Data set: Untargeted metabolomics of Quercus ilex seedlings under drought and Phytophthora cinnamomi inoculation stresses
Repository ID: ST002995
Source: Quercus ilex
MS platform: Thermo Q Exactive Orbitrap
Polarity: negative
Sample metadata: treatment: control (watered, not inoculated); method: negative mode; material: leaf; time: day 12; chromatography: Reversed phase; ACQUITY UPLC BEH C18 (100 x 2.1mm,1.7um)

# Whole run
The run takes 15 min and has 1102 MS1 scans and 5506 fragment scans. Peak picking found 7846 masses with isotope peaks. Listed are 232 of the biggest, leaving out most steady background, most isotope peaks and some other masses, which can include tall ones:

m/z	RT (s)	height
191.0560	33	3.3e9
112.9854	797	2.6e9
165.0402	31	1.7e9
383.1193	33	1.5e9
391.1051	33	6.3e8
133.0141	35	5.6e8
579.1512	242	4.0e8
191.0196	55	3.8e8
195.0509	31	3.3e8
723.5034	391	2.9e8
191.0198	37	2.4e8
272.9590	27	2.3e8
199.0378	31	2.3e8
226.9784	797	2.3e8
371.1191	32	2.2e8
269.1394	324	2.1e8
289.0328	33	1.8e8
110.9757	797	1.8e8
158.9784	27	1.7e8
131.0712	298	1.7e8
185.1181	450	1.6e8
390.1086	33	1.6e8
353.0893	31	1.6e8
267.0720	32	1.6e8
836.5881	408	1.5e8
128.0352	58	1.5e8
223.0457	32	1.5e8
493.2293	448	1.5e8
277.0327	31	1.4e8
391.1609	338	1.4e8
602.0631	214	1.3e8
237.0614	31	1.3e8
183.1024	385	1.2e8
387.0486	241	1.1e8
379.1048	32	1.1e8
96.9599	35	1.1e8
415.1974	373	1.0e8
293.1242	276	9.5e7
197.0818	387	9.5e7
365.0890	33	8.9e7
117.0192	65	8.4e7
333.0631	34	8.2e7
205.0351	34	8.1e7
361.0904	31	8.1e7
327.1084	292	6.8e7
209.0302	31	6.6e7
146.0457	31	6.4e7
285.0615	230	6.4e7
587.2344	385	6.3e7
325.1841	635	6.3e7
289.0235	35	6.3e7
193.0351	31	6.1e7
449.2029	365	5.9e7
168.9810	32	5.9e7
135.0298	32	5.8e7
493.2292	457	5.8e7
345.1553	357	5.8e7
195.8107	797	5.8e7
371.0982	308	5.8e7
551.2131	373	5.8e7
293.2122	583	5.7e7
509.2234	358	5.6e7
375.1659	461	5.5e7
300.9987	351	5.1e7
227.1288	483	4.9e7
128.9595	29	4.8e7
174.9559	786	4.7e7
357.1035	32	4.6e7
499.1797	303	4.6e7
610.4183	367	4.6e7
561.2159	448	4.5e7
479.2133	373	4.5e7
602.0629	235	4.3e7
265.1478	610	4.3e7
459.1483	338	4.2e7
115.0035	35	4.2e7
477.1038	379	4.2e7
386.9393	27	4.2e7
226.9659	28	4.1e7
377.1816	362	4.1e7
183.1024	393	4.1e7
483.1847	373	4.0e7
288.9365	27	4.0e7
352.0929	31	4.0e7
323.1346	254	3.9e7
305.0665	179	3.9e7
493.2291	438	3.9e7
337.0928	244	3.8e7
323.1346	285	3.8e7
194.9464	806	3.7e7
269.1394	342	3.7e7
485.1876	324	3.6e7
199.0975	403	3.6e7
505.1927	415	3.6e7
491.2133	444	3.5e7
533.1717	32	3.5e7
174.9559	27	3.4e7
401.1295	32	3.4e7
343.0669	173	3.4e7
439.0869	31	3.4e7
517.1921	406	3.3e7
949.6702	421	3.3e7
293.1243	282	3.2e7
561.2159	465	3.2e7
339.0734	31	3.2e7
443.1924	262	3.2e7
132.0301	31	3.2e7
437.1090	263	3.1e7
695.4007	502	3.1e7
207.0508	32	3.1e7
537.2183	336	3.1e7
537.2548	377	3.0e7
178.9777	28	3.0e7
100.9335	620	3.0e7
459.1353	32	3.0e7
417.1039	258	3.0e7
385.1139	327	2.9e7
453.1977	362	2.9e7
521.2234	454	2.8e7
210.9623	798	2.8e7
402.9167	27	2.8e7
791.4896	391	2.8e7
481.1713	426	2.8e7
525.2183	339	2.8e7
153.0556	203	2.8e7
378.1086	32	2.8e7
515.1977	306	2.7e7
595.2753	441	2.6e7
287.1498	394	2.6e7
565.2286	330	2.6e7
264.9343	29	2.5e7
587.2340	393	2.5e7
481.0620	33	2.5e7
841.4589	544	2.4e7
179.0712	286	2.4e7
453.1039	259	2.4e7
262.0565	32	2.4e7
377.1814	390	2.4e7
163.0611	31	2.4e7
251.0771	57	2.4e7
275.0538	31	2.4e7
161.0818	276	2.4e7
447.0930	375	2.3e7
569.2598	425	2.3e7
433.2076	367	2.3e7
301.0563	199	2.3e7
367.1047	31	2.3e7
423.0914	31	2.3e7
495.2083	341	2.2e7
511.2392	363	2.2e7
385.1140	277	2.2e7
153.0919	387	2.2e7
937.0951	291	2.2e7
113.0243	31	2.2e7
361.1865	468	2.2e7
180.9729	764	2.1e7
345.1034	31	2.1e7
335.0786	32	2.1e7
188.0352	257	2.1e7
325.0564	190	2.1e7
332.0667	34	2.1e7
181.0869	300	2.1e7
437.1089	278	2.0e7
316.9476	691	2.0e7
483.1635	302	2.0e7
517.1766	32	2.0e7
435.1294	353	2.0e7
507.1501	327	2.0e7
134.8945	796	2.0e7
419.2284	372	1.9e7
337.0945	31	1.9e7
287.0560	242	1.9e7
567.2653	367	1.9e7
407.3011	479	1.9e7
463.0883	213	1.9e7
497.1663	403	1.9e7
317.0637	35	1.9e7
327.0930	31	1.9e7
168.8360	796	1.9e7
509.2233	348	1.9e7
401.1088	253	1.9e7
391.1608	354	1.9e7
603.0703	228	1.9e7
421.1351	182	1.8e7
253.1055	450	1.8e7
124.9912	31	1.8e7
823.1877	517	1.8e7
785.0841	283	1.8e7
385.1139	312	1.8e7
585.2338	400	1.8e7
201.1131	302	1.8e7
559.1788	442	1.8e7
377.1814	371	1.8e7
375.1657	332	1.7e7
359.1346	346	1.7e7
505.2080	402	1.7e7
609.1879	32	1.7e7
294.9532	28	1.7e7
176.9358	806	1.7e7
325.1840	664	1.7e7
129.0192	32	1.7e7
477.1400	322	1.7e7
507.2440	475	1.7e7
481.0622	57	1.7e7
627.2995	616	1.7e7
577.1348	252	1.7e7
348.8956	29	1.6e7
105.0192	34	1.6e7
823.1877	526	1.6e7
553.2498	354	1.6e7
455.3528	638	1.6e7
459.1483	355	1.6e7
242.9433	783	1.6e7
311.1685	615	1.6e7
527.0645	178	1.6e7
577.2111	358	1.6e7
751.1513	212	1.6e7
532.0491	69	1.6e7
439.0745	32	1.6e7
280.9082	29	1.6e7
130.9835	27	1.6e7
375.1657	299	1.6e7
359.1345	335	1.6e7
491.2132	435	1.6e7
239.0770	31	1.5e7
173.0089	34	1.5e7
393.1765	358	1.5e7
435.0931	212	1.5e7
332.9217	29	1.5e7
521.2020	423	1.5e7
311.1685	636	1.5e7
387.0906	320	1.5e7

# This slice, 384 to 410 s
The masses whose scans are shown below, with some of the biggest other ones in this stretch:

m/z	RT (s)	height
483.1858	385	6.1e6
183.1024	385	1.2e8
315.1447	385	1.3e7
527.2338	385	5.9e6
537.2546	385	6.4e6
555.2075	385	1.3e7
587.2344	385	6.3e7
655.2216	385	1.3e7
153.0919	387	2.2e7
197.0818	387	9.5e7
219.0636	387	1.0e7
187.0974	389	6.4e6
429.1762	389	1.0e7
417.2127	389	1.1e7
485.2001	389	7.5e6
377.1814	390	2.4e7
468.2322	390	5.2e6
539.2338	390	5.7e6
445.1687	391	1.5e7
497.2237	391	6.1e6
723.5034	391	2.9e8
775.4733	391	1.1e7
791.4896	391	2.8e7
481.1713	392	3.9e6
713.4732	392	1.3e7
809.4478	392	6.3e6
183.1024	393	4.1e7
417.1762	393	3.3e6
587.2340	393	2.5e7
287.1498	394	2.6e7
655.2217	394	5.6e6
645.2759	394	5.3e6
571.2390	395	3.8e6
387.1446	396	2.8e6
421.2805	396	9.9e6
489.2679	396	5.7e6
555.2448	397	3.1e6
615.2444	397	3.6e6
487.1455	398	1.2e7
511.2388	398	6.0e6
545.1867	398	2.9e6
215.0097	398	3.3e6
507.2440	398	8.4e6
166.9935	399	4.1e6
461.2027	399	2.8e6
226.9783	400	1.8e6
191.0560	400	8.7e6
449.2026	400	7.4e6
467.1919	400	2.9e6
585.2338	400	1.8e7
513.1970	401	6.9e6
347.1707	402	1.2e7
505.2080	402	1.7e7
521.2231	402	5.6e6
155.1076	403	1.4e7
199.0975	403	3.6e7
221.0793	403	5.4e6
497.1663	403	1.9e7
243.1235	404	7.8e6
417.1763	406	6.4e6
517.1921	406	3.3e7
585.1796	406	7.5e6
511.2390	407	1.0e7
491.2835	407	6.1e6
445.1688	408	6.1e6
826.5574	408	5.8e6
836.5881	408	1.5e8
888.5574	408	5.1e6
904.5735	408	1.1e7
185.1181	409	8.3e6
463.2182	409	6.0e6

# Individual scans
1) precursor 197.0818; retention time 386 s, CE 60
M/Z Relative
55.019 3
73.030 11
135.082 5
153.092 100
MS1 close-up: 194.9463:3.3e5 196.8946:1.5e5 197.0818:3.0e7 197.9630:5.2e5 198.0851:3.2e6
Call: C10H13O4-; most likely C10H14O4 as [M-H]-. No structure assigned. Estimated probability 0.98.
Peak formulas, by exact mass: 153.092 C9H13O2-; 135.082 C9H11O-; 73.030 C3H5O2-

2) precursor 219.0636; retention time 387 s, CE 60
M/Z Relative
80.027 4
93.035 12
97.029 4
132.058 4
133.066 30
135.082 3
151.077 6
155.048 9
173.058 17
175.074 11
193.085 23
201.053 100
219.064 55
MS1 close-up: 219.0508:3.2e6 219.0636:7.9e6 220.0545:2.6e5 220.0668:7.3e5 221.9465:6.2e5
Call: Appears at about the same time as scan 1, and the two masses fit one molecule, C10H14O4, as [M-H]- there and [M+Na-2H]- here. So this ion is probably C10H12NaO4-.
Peak formulas, by exact mass: 219.064 C10H12NaO4- (precursor); 201.053 C10H10NaO3-; 175.074 C9H12NaO2-; 173.058 C9H10NaO2-; 155.048 C9H8NaO-; 151.077 C9H11O2-; 133.066 C9H9O-; 93.035 C6H5O-

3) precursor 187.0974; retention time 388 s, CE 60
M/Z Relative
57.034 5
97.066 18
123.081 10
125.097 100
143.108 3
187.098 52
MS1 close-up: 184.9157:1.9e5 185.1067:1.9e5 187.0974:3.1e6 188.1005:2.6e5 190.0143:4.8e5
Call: Putatively Azelaic acid (C9H16O4, [M-H]-): O=C(O)CCCCCCCC(=O)O Lipid shorthand: FA 9:1;O2. Belongs to Lipids and lipid-like molecules > Fatty Acyls.
Peak formulas, by exact mass: 187.098 C9H15O4- (precursor); 143.108 C8H15O2-; 125.097 C8H13O-; 123.081 C8H11O-; 97.066 C6H9O-; 57.034 C3H5O-

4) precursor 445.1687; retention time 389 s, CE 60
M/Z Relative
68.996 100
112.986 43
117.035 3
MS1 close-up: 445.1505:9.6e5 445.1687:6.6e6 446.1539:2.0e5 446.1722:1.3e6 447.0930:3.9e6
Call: The ion is C18H30NaO11-. This ion alone may not settle the call. Estimated probability 0.96.
Peak formulas, by exact mass: 112.986 C2H2NaO4-; 68.996 CH2NaO2-

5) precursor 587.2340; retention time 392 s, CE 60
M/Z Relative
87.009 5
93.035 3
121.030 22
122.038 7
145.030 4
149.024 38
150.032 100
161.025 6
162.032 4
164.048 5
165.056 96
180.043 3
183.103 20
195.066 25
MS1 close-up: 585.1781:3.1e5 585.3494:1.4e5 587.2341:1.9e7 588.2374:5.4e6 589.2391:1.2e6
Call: The ion is C27H39O14-. Estimated probability 1.00.
Peak formulas, by exact mass: 195.066 C10H11O4-; 183.103 C10H15O3-; 165.056 C9H9O3-; 161.025 C9H5O3-; 150.032 C8H6O3-•; 149.024 C8H5O3-; 121.030 C7H5O2-; 87.009 C3H3O3-

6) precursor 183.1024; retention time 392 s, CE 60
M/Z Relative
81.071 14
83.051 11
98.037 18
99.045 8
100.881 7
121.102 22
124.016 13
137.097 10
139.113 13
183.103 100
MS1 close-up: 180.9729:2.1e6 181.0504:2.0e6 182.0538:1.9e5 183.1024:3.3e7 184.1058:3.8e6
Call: Appears at about the same time as scan 5, which has this ion among its fragments, so it may be a piece formed before the scan. From this scan alone: The ion is C10H15O3-. Estimated probability 1.00.
Peak formulas, by exact mass: 183.103 C10H15O3- (precursor); 139.113 C9H15O-; 137.097 C9H13O-; 121.102 C9H13-; 99.045 C5H7O2-; 83.051 C5H7O-; 81.071 C6H9-

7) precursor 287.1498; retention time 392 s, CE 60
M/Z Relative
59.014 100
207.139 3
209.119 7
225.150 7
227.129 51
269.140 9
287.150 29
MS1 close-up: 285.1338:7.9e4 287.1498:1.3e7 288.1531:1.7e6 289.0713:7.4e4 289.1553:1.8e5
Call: The ion is C14H23O6-. Estimated probability 1.00.
Peak formulas, by exact mass: 287.150 C14H23O6- (precursor); 269.140 C14H21O5-; 227.129 C12H19O4-; 225.150 C13H21O3-; 209.119 C12H17O3-; 59.014 C2H3O2-

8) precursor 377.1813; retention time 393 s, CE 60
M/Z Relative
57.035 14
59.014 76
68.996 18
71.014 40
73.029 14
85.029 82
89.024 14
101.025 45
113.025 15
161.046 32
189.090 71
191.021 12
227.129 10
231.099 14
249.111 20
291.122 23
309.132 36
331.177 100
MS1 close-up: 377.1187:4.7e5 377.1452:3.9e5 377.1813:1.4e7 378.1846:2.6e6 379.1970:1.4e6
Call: The ion is C17H29O9-. Estimated probability 1.00. Class: Prenol lipids.
Peak formulas, by exact mass: 331.177 C16H27O7-; 227.129 C12H19O4-; 191.021 C6H7O7-; 161.046 C6H9O5-; 113.025 C5H5O3-; 101.025 C4H5O3-; 89.024 C3H5O3-; 85.029 C4H5O2-; 73.029 C3H5O2-; 71.014 C3H3O2-; 59.014 C2H3O2-; 57.035 C3H5O-

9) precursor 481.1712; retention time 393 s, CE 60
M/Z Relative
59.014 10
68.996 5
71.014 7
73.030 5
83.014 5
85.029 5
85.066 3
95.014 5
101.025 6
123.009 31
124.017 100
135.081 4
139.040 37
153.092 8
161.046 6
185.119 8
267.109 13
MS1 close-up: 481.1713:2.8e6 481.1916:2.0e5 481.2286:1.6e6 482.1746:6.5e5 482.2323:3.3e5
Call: C23H29O11-; most likely C23H30O11 as [M-H]-. No structure assigned. Estimated probability 0.97.
Peak formulas, by exact mass: 267.109 C10H19O8-; 185.119 C10H17O3-; 161.046 C6H9O5-; 153.092 C9H13O2-; 139.040 C7H7O3-; 135.081 C9H11O-; 124.017 C6H4O3-•; 101.025 C4H5O3-; 95.014 C5H3O2-; 85.029 C4H5O2-; 83.014 C4H3O2-; 73.030 C3H5O2-; 71.014 C3H3O2-; 59.014 C2H3O2-

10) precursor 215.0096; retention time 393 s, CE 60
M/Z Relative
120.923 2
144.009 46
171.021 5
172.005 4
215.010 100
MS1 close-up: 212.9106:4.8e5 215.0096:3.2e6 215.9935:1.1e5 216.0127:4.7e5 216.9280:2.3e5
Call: C10H3N2O4-; most likely C10H4N2O4 as [M-H]-. No structure assigned. Estimated probability 0.98.
Chance of each structure for C10H4N2O4 [M-H]-: pyrrolo[3,4-f]isoindole-1,3,5,7-tetrone, O=c1[nH]c(=O)c2cc3c(=O)[nH]c(=O)c3cc12 (49%); pyrrolo[3,4-e]isoindole-1,3,6,8-tetrone, O=c1[nH]c(=O)c2c1ccc1c(=O)[nH]c(=O)c12 (11%); 3,5-diiminofuro[3,4-f][2]benzofuran-1,7-dione, N=c1oc(=O)c2cc3c(=O)oc(=N)c3cc12 (4%); other (36%)

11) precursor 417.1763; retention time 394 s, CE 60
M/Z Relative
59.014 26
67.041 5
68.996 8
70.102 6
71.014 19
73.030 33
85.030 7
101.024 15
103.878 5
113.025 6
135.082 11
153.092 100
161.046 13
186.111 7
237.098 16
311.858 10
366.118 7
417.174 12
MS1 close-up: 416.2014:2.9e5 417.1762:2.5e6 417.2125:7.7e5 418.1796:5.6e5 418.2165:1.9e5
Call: The ion is C19H29O10-. Estimated probability 0.95.
Peak formulas, by exact mass: 417.174 C19H29O10- (precursor); 237.098 C9H17O7-; 161.046 C6H9O5-; 153.092 C9H13O2-; 135.082 C9H11O-; 113.025 C5H5O3-; 101.024 C4H5O3-; 85.030 C4H5O2-; 73.030 C3H5O2-; 71.014 C3H3O2-; 59.014 C2H3O2-

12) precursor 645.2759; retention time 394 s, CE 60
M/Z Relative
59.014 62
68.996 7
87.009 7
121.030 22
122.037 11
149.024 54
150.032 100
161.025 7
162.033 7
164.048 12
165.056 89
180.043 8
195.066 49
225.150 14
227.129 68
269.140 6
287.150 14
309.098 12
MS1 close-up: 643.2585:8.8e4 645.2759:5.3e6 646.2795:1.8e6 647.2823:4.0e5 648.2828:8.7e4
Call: C30H45O15-; most likely C30H46O15 as [M-H]-. No structure assigned. Estimated probability 0.93.
Peak formulas, by exact mass: 309.098 C15H17O7-; 287.150 C14H23O6-; 269.140 C14H21O5-; 227.129 C12H19O4-; 225.150 C13H21O3-; 195.066 C10H11O4-; 165.056 C9H9O3-; 164.048 C9H8O3-•; 161.025 C9H5O3-; 150.032 C8H6O3-•; 149.024 C8H5O3-; 122.037 C7H6O2-•; 121.030 C7H5O2-; 87.009 C3H3O3-; 59.014 C2H3O2-

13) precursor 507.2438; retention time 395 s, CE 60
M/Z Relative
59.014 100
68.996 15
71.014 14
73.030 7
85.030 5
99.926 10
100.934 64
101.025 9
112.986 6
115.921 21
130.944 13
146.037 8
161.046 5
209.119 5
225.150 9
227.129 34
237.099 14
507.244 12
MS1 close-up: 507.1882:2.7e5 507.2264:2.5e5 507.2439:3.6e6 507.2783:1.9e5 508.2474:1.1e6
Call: The ion is C23H39O12-. Estimated probability 0.98.
Peak formulas, by exact mass: 507.244 C23H39O12- (precursor); 237.099 C9H17O7-; 227.129 C12H19O4-; 225.150 C13H21O3-; 209.119 C12H17O3-; 161.046 C6H9O5-; 101.025 C4H5O3-; 85.030 C4H5O2-; 73.030 C3H5O2-; 71.014 C3H3O2-; 59.014 C2H3O2-

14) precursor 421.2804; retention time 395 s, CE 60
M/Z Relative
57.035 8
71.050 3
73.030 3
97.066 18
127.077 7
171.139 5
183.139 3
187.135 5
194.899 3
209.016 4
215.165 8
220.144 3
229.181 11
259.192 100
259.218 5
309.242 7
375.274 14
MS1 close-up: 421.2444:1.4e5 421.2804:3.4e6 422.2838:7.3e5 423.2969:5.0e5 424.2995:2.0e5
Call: The ion is C21H41O8-. Estimated probability 0.99. Class: Prenol lipids.
Peak formulas, by exact mass: 259.192 C14H27O4-; 229.181 C13H25O3-; 215.165 C12H23O3-; 171.139 C10H19O2-; 127.077 C7H11O2-; 97.066 C6H9O-; 57.035 C3H5O-

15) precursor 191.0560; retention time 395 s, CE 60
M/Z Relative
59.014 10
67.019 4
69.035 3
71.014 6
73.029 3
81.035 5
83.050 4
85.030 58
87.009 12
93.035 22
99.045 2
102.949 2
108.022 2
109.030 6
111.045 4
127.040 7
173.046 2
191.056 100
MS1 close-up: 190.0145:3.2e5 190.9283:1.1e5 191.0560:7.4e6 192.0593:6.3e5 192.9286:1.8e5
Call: C7H12O6, seen as [M-H]-. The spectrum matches Quinic acid, O=C(O)C1(O)CC(O)C(O)C(O)C1 (MSI level 2). Class: Organic oxygen compounds > Organooxygen compounds.
Peak formulas, by exact mass: 191.056 C7H11O6- (precursor); 173.046 C7H9O5-; 127.040 C6H7O3-; 111.045 C6H7O2-; 109.030 C6H5O2-; 99.045 C5H7O2-; 93.035 C6H5O-; 87.009 C3H3O3-; 85.030 C4H5O2-; 83.050 C5H7O-; 81.035 C5H5O-; 73.029 C3H5O2-; 71.014 C3H3O2-; 69.035 C4H5O-; 67.019 C4H3O-; 59.014 C2H3O2- acetate or sugar cross-ring ion

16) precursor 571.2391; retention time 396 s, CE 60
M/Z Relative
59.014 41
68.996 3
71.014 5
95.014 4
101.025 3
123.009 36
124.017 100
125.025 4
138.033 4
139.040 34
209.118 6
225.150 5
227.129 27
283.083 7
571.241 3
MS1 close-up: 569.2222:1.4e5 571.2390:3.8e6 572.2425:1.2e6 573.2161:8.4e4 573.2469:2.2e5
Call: C27H39O13-; most likely C27H40O13 as [M-H]-. No structure assigned. Estimated probability 0.98.
Peak formulas, by exact mass: 571.241 C27H39O13- (precursor); 283.083 C13H15O7-; 227.129 C12H19O4-; 225.150 C13H21O3-; 209.118 C12H17O3-; 139.040 C7H7O3-; 124.017 C6H4O3-•; 71.014 C3H3O2-; 59.014 C2H3O2-

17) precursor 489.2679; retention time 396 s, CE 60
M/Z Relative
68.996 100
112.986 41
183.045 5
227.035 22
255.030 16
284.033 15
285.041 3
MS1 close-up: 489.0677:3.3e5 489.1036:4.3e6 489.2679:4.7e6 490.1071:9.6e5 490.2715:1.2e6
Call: The ion is C22H42NaO10-. This ion alone may not settle the call. Estimated probability 0.97.
Peak formulas, by exact mass: 183.045 C12H7O2-; 112.986 C2H2NaO4-; 68.996 CH2NaO2-

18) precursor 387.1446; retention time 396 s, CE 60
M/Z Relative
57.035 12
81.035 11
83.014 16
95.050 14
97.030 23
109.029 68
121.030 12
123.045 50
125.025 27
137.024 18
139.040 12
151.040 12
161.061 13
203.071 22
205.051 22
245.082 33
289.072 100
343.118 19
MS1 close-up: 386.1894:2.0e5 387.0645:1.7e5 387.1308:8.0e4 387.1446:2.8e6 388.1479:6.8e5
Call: C21H23O7-; most likely C21H24O7 as [M-H]-. No structure assigned. Estimated probability 0.98. Class: Flavonoids.
Peak formulas, by exact mass: 343.118 C19H19O6-; 289.072 C15H13O6-; 245.082 C14H13O4-; 205.051 C11H9O4-; 203.071 C12H11O3-; 161.061 C10H9O2-; 151.040 C8H7O3-; 139.040 C7H7O3-; 137.024 C7H5O3-; 125.025 C6H5O3-; 123.045 C7H7O2-; 121.030 C7H5O2-; 109.029 C6H5O2-; 97.030 C5H5O2-; 95.050 C6H7O-; 83.014 C4H3O2-; 81.035 C5H5O-; 57.035 C3H5O-

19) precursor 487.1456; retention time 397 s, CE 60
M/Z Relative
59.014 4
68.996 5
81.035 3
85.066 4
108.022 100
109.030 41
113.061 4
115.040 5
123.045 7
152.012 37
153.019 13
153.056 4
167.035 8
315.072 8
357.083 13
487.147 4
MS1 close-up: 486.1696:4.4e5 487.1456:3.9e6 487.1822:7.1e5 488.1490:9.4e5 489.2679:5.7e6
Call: The ion is C21H27O13-. Estimated probability 0.98.
Peak formulas, by exact mass: 487.147 C21H27O13- (precursor); 357.083 C15H17O10-; 315.072 C13H15O9-; 167.035 C8H7O4-; 153.056 C8H9O3-; 153.019 C7H5O4-; 152.012 C7H4O4-•; 123.045 C7H7O2-; 115.040 C5H7O3-; 113.061 C6H9O2-; 109.030 C6H5O2-; 108.022 C6H4O2-•

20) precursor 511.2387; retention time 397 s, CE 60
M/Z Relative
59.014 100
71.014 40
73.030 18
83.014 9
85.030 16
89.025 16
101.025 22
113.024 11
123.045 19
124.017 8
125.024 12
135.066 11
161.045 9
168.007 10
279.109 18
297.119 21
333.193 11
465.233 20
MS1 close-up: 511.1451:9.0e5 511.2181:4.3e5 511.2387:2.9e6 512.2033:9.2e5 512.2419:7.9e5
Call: The ion is C22H39O13-. Estimated probability 1.00.
Peak formulas, by exact mass: 333.193 C16H29O7-; 297.119 C11H21O9-; 279.109 C11H19O8-; 168.007 C7H4O5-•; 161.045 C6H9O5-; 135.066 C5H11O4-; 125.024 C6H5O3-; 123.045 C7H7O2-; 113.024 C5H5O3-; 101.025 C4H5O3-; 89.025 C3H5O3-; 85.030 C4H5O2-; 83.014 C4H3O2-; 73.030 C3H5O2-; 71.014 C3H3O2-; 59.014 C2H3O2-

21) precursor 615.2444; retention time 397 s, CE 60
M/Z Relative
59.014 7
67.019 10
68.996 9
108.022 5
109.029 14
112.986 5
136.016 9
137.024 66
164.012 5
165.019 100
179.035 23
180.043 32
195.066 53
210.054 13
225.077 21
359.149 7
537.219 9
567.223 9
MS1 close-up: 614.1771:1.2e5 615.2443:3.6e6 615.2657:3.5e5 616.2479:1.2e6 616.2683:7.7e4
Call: C32H39O12-; most likely C32H40O12 as [M-H]-. No structure assigned. Estimated probability 0.96.
Peak formulas, by exact mass: 567.223 C31H35O10-; 359.149 C20H23O6-; 225.077 C11H13O5-; 210.054 C10H10O5-•; 195.066 C10H11O4-; 180.043 C9H8O4-•; 179.035 C9H7O4-; 165.019 C8H5O4-; 137.024 C7H5O3-; 109.029 C6H5O2-; 67.019 C4H3O-; 59.014 C2H3O2-
Chance of each structure for C32H40O12 [M-H]-: COc1cc(C(O)C(CO)Oc2c(OC)cc(C3Oc4c(OC)cc(CCCO)cc4C3CO)cc2OC)cc(OC)c1O (in silico) (14%); other (86%)

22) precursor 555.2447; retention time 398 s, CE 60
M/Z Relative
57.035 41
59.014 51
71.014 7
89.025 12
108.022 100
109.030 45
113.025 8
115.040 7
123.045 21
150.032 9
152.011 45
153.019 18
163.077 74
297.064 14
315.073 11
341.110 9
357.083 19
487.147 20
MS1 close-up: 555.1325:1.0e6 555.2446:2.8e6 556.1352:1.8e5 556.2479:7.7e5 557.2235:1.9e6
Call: Ion formula probably C27H39O12-. Estimated probability 0.80.
Peak formulas, by exact mass: 357.083 C15H17O10-; 315.073 C13H15O9-; 163.077 C10H11O2-; 153.019 C7H5O4-; 152.011 C7H4O4-•; 123.045 C7H7O2-; 115.040 C5H7O3-; 113.025 C5H5O3-; 109.030 C6H5O2-; 108.022 C6H4O2-•; 89.025 C3H5O3-; 71.014 C3H3O2-; 59.014 C2H3O2-; 57.035 C3H5O-

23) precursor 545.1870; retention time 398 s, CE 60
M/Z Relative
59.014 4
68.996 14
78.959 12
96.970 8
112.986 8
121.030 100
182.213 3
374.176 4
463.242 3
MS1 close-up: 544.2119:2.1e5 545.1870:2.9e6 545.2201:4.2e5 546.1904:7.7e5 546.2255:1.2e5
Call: Ion formula probably C24H33O14-. Estimated probability 0.51.
Peak formulas, by exact mass: 121.030 C7H5O2-; 59.014 C2H3O2-

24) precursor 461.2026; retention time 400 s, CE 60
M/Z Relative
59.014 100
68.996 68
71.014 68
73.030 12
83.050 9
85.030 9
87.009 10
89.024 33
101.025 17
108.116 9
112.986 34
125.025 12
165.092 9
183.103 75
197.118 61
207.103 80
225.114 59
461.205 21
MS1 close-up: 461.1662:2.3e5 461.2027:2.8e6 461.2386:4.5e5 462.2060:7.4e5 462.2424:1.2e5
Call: The ion is C21H33O11-. Estimated probability 0.94.
Peak formulas, by exact mass: 461.205 C21H33O11- (precursor); 225.114 C12H17O4-; 207.103 C12H15O3-; 197.118 C11H17O3-; 183.103 C10H15O3-; 165.092 C10H13O2-; 125.025 C6H5O3-; 101.025 C4H5O3-; 89.024 C3H5O3-; 87.009 C3H3O3-; 85.030 C4H5O2-; 83.050 C5H7O-; 73.030 C3H5O2-; 71.014 C3H3O2-; 59.014 C2H3O2-

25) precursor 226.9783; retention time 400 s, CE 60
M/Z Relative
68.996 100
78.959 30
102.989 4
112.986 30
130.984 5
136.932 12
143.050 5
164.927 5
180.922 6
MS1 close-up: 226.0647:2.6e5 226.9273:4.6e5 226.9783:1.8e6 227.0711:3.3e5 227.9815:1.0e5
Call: The ion is C4HF6O4-. Estimated probability 0.98. Class: Carboxylic acids and derivatives.
Peak formulas, by exact mass: 112.986 C2F3O2-; 68.996 CF3-

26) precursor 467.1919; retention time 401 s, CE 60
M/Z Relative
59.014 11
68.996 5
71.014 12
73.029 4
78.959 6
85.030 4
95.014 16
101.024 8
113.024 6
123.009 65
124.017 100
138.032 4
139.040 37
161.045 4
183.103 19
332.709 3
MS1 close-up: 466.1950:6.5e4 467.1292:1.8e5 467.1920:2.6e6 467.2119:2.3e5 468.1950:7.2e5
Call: C23H31O10-; most likely C23H32O10 as [M-H]-. No structure assigned. Estimated probability 0.95. Class: Saccharolipids.
Peak formulas, by exact mass: 183.103 C10H15O3-; 139.040 C7H7O3-; 124.017 C6H4O3-•; 113.024 C5H5O3-; 101.024 C4H5O3-; 95.014 C5H3O2-; 85.030 C4H5O2-; 73.029 C3H5O2-; 71.014 C3H3O2-; 59.014 C2H3O2-

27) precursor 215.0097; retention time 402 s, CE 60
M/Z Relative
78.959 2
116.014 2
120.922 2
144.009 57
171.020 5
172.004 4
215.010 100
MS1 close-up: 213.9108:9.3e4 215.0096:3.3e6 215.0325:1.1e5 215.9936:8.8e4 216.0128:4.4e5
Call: C10H3N2O4-; most likely C10H4N2O4 as [M-H]-. No structure assigned. Estimated probability 0.99.
Chance of each structure for C10H4N2O4 [M-H]-: pyrrolo[3,4-f]isoindole-1,3,5,7-tetrone, O=c1[nH]c(=O)c2cc3c(=O)[nH]c(=O)c3cc12 (49%); pyrrolo[3,4-e]isoindole-1,3,6,8-tetrone, O=c1[nH]c(=O)c2c1ccc1c(=O)[nH]c(=O)c12 (11%); 3,5-diiminofuro[3,4-f][2]benzofuran-1,7-dione, N=c1oc(=O)c2cc3c(=O)oc(=N)c3cc12 (4%); other (36%)

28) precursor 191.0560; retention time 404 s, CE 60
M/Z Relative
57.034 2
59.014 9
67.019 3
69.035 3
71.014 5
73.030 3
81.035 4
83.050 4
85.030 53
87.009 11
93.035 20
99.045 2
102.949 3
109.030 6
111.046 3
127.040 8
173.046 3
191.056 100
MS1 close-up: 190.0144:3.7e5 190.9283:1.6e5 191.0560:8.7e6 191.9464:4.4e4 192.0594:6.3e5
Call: Putatively Quinic acid (C7H12O6, [M-H]-): C1(O)CC(O)(C(=O)O)CC(O)C1O. (Organic oxygen compounds / Organooxygen compounds).
Peak formulas, by exact mass: 191.056 C7H11O6- (precursor); 173.046 C7H9O5-; 127.040 C6H7O3-; 111.046 C6H7O2-; 109.030 C6H5O2-; 99.045 C5H7O2-; 93.035 C6H5O-; 87.009 C3H3O3-; 85.030 C4H5O2-; 83.050 C5H7O-; 81.035 C5H5O-; 73.030 C3H5O2-; 71.014 C3H3O2-; 69.035 C4H5O-; 67.019 C4H3O-; 59.014 C2H3O2- acetate or sugar cross-ring ion; 57.034 C3H5O-

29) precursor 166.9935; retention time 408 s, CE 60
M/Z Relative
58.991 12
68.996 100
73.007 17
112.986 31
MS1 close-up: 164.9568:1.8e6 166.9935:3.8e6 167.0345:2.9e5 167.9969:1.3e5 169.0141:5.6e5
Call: [M-H]- of C3H2F6O, probably Hexafluoro-2-propanol, OC(C(F)(F)F)C(F)(F)F. Estimated probability 0.72.
Peak formulas, by exact mass: 68.996 CF3-
Chance of each structure for C3H2F6O [M-H]-: Hexafluoro-2-propanol, OC(C(F)(F)F)C(F)(F)F (72%); other (28%)

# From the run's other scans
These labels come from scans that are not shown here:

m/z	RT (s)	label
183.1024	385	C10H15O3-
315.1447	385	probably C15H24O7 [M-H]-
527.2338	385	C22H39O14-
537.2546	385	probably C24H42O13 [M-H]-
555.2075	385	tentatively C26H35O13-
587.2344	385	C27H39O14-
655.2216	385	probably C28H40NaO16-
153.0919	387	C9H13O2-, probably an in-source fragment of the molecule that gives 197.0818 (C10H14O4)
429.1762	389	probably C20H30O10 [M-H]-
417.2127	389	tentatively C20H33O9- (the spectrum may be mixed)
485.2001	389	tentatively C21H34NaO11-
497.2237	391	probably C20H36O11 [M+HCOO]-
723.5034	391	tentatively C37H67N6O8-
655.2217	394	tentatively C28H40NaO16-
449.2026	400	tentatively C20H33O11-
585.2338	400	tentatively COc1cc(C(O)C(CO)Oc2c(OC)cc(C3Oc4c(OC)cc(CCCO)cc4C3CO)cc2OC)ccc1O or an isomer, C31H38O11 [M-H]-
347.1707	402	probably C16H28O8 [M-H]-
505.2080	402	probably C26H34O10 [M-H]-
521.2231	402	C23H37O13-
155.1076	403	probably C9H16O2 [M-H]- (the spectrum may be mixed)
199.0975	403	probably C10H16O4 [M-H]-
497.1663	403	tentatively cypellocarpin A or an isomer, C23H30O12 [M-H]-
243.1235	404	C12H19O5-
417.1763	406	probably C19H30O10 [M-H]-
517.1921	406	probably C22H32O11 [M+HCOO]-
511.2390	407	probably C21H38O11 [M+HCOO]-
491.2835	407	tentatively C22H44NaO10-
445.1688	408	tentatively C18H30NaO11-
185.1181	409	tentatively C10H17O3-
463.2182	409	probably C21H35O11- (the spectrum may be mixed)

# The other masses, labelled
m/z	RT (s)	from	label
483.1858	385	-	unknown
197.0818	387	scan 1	probably C10H14O4 [M-H]-
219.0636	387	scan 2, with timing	probably [M+Na-2H]- of the molecule that gives 197.0818 (C10H14O4)
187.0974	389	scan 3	putatively Azelaic acid, C9H16O4 [M-H]-
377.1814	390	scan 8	C17H29O9-
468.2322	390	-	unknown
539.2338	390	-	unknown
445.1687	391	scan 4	probably C18H30NaO11-
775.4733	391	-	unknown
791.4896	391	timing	probably [M+HCOO+HCOONa]- of the molecule that gives 723.5034 (tentatively C36H66N6O6)
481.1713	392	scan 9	probably C23H30O11 [M-H]-
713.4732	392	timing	probably [M+Cl]- of the molecule that gives 723.5034 (tentatively C36H66N6O6)
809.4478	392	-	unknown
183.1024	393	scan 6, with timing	C10H15O3-, probably an in-source fragment of the molecule that gives 587.2340 (C27H39O14-)
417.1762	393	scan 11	C19H29O10-
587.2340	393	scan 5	C27H39O14-
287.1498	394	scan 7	C14H23O6-
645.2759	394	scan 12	probably C30H46O15 [M-H]-
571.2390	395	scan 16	probably C27H40O13 [M-H]-
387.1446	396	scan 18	probably C21H24O7 [M-H]-
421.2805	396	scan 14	C21H41O8-
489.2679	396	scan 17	probably C22H42NaO10-
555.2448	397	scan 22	tentatively C27H39O12-
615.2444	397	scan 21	probably C32H40O12 [M-H]-
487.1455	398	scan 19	C21H27O13-
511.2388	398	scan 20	C22H39O13-
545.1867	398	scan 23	tentatively C24H33O14-
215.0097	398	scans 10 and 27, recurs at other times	probably C10H4N2O4 [M-H]- (perhaps background, or a peak's tail)
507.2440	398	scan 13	C23H39O12-
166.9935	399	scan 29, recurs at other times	likely Hexafluoro-2-propanol, C3H2F6O [M-H]- (perhaps background, or a peak's tail)
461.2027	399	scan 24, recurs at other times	C21H33O11- (perhaps background, or a peak's tail)
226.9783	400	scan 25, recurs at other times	C4HF6O4- (perhaps background, or a peak's tail)
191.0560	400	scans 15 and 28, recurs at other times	putatively Quinic acid, C7H12O6 [M-H]- (perhaps background, or a peak's tail)
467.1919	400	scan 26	probably C23H32O10 [M-H]-
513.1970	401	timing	probably [M+HCOO]- of the molecule that gives 467.1919 (C23H32O10)
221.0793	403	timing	probably [M+Na-2H]- of the molecule that gives 199.0975 (C10H16O4)
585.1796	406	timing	probably [M+HCOO+HCOONa]- of the molecule that gives 517.1921 (C22H32O11)
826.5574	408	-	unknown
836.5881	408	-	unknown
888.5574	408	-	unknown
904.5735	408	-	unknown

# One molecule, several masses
- At 387 s, 3 masses probably come from one molecule, C10H14O4: 197.0818 [M-H]-, 219.0636 [M+Na-2H]- and 153.0919 fragment.
- At 391 s, 3 masses probably come from one molecule, C36H66N6O6: 723.5034 [M+HCOO]-, 713.4732 [M+Cl]- and 791.4896 [M+HCOO+HCOONa]-.
- At 400 s, 2 masses probably come from one molecule, C23H32O10: 467.1919 [M-H]- and 513.1970 [M+HCOO]-.
- At 403 s, 2 masses probably come from one molecule, C10H16O4: 199.0975 [M-H]- and 221.0793 [M+Na-2H]-.
- At 406 s, 2 masses probably come from one molecule, C22H32O11: 517.1921 [M+HCOO]- and 585.1796 [M+HCOO+HCOONa]-.